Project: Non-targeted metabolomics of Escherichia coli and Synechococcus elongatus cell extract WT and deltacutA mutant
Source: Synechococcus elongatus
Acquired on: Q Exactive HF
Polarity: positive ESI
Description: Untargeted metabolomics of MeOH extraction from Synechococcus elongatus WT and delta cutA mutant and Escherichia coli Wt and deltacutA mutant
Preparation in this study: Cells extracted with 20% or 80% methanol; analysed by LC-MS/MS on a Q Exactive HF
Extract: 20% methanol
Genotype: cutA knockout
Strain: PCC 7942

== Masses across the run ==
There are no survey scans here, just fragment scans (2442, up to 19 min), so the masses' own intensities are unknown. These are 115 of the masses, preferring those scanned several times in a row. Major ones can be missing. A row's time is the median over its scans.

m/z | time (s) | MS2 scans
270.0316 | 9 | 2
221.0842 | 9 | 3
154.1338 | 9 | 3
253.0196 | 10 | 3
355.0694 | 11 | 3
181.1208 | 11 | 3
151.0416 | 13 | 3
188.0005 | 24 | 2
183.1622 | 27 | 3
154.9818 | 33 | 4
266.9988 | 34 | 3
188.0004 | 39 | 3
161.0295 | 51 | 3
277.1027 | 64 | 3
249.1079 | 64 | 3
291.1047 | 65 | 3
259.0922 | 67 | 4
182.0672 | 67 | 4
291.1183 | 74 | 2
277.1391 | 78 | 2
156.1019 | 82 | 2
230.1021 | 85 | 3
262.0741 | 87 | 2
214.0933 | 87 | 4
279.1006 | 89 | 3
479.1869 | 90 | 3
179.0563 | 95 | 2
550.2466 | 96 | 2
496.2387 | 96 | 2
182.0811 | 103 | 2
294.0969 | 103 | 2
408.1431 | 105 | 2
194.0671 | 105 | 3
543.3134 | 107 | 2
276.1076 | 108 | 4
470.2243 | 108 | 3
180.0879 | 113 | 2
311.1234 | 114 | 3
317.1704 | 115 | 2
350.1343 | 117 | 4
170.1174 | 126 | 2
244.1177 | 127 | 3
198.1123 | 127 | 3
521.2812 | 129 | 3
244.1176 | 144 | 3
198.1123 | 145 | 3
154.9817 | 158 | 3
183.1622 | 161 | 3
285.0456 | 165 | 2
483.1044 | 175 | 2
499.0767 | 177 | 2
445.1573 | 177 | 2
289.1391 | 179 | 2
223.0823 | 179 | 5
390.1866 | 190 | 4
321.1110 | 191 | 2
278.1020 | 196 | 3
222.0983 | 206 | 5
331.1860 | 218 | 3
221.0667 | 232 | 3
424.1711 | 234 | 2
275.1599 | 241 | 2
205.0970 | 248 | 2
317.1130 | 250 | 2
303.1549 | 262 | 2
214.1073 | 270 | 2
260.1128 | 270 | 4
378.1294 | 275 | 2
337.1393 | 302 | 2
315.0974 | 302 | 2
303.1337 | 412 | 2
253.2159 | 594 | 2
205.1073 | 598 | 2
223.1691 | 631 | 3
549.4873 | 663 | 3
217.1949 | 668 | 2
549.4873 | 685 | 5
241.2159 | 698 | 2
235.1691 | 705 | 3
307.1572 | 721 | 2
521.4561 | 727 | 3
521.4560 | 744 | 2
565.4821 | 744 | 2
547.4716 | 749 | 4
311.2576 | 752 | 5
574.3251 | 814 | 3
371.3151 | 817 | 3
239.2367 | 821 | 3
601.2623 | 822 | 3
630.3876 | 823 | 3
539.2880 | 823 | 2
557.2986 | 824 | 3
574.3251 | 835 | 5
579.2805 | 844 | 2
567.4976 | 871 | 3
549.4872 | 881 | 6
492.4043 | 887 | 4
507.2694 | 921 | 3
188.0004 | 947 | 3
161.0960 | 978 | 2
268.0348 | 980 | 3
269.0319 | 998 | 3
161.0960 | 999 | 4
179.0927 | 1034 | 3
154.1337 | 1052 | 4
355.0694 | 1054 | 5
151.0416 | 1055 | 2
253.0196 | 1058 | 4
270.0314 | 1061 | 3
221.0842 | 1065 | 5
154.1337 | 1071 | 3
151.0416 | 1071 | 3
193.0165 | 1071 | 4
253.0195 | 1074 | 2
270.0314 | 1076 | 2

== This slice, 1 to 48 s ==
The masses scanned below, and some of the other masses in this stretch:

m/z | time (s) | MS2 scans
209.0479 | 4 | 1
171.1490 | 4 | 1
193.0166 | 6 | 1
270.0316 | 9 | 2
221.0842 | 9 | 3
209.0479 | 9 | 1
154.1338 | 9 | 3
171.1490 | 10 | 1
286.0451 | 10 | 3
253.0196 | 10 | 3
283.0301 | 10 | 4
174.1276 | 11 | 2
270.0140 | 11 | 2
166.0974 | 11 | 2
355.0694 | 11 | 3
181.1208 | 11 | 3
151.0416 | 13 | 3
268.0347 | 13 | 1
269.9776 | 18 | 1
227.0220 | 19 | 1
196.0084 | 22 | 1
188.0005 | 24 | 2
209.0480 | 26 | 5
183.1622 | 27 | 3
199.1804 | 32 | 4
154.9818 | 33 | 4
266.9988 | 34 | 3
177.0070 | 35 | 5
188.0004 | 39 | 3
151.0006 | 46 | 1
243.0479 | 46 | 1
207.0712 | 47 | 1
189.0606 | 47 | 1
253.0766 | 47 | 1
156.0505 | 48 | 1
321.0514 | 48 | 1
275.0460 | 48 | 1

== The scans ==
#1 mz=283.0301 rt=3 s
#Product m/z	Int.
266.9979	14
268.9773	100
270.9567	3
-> Reads as inorganic or metal-containing ion.

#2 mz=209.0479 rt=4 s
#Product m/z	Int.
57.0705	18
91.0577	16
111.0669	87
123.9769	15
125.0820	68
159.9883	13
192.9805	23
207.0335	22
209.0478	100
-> By mass alone: 111.0669 C4H7N4+.

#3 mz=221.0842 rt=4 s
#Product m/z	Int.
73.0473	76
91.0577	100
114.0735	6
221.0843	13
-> Reads as metal adduct ion.

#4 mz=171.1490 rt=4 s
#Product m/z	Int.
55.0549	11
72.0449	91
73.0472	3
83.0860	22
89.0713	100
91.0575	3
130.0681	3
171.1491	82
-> Peaks explained: 89.0713 C3H9N2O+, 83.0860 C6H11+, 72.0449 C3H6NO+, 55.0549 C4H7+. Ion C9H19N2O+, likely [M+H]+ of C9H18N2O; structure open.
Structure candidates for C9H18N2O [M+H]+, most likely first:
  3-Cyclohexyl-1,1-dimethylurea, CN(C)C(=O)NC1CCCCC1 0.28
  not listed 0.72

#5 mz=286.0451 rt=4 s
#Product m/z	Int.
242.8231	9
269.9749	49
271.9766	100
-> Reads as inorganic or metal-containing ion. A better scan would help confirm this.

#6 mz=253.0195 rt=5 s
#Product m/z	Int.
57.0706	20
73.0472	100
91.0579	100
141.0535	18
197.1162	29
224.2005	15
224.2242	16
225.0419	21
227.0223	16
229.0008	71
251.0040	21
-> Reads as iron adduct ion (FeC7H17O4S+).

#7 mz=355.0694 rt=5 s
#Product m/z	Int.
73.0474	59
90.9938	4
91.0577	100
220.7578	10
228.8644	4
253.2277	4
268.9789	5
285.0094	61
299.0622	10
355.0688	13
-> Reads as siloxane background ion.

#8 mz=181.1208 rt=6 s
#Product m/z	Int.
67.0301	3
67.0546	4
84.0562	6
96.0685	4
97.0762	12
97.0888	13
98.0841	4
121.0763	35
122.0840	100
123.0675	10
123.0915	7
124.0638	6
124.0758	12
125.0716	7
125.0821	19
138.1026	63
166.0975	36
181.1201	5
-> By mass alone: 166.0975 C8H12N3O+, 138.1026 C7H12N3+, 125.0821 C5H9N4+, 124.0758 C7H10NO+, 121.0763 C7H9N2+.

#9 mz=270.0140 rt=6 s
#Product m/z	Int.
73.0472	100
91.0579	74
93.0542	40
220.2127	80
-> Reads as siloxane background ion. A better scan would help confirm this.

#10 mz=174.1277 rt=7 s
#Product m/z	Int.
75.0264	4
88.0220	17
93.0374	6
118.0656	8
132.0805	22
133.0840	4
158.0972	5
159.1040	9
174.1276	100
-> Precursor loses C3H6 to 132.0805, C4H8 to 118.0656. Assigned product ions: 132.0805 C9H10N+, 118.0656 C8H8N+. [M+H]+ of C12H15N, probably 2,2,4-Trimethyl-1,2-dihydroquinoline, CC1=CC(C)(C)Nc2ccccc21.
Structure candidates for C12H15N [M+H]+, most likely first:
  2,2,4-Trimethyl-1,2-dihydroquinoline, CC1=CC(C)(C)Nc2ccccc21 0.80
  not listed 0.20

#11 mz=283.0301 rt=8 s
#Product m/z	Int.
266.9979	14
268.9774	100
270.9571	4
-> Reads as inorganic or metal-containing ion.

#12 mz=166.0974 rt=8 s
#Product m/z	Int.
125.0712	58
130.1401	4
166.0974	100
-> Ion formula C8H12N3O+; adduct and structure open. A better scan would help confirm this.

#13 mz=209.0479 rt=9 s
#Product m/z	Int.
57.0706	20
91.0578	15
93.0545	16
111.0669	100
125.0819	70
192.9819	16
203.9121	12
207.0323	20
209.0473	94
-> By mass alone: 111.0669 C4H7N4+, 93.0545 C3H9O3+.

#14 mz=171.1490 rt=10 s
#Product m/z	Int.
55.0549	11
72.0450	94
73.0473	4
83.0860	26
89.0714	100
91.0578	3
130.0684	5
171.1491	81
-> Assigned product ions: 89.0714 C3H9N2O+, 83.0860 C6H11+, 72.0450 C3H6NO+. Ion C9H19N2O+, likely [M+H]+ of C9H18N2O; structure open.
Structure candidates for C9H18N2O [M+H]+, most likely first:
  3-Cyclohexyl-1,1-dimethylurea, CN(C)C(=O)NC1CCCCC1 0.28
  not listed 0.72

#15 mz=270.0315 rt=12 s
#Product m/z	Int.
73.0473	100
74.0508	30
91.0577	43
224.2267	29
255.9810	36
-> Reads as siloxane background ion.

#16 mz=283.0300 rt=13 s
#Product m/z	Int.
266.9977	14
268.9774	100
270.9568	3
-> Reads as inorganic or metal-containing ion.

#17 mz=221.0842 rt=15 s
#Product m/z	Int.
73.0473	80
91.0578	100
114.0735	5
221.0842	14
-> Reads as metal adduct ion.

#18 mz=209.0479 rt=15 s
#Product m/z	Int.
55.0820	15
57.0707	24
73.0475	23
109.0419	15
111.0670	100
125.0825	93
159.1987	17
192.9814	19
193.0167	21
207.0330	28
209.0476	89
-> Reads as inorganic or metal-containing ion. A better scan would help confirm this.

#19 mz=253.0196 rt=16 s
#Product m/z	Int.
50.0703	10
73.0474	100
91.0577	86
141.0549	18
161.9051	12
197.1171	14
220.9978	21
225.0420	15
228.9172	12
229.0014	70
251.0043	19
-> Reads as iron adduct ion (FeC7H17O4S+).

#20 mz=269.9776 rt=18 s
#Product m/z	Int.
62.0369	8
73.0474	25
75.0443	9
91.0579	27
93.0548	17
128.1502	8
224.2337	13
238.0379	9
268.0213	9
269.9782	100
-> Reads as siloxane background ion. A better scan would help confirm this.

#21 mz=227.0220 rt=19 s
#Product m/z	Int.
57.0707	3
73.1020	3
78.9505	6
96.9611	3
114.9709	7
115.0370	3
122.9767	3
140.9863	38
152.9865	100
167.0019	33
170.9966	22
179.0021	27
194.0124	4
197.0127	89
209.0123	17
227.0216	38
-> Reads as metal adduct ion.

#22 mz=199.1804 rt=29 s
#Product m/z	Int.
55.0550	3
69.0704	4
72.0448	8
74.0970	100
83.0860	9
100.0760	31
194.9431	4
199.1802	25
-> Fragment formulas: 100.0760 C5H10NO+, 74.0970 C4H12N+. Ion C11H23N2O+, likely [M+H]+ of C11H22N2O; structure open. Class: Organic carbonic acids and derivatives.
Structure candidates for C11H22N2O [M+H]+, most likely first:
  3-cyclohexyl-1,1-diethylurea, CCN(CC)C(=O)NC1CCCCC1 0.20
  not listed 0.80

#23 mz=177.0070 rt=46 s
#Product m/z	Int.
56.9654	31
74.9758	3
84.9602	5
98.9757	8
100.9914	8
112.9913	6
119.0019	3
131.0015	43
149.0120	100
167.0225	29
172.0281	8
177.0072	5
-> Reads as calcium adduct ion (CaC4H9O5+).

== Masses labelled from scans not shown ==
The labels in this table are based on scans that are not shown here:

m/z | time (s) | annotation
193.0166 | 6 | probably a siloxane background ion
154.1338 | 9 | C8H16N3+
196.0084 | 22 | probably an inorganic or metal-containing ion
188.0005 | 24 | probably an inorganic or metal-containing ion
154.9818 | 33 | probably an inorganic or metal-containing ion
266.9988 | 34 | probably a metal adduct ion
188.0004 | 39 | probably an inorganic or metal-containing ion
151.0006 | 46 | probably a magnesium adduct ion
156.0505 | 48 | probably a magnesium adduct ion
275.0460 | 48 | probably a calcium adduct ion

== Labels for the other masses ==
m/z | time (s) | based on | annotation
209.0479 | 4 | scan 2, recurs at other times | not assigned (perhaps background, or a peak's tail)
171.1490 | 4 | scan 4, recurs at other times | probably C9H18N2O [M+H]+ (perhaps background, or a peak's tail)
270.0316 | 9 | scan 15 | probably a siloxane background ion
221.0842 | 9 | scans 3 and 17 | probably a metal adduct ion
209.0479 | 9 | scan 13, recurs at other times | not assigned (perhaps background, or a peak's tail)
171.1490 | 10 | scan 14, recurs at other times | probably C9H18N2O [M+H]+ (perhaps background, or a peak's tail)
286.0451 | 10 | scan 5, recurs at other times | probably an inorganic or metal-containing ion (perhaps background, or a peak's tail)
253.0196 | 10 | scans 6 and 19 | probably an iron adduct ion
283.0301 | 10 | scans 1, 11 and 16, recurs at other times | probably an inorganic or metal-containing ion (perhaps background, or a peak's tail)
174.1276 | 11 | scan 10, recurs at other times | likely 2,2,4-Trimethyl-1,2-dihydroquinoline, C12H15N [M+H]+, usually a lab contaminant (perhaps background, or a peak's tail)
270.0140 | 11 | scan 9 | probably a siloxane background ion
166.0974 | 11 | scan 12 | probably C8H12N3O+
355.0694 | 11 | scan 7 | probably a siloxane background ion
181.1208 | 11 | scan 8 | not assigned
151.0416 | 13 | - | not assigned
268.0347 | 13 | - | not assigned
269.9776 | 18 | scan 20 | probably a siloxane background ion
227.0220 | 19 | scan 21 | probably a metal adduct ion
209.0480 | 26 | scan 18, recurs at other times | probably an inorganic or metal-containing ion (perhaps background, or a peak's tail)
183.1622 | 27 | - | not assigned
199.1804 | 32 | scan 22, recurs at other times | probably C11H22N2O [M+H]+ (perhaps background, or a peak's tail)
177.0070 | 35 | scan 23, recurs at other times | probably a calcium adduct ion (perhaps background, or a peak's tail)
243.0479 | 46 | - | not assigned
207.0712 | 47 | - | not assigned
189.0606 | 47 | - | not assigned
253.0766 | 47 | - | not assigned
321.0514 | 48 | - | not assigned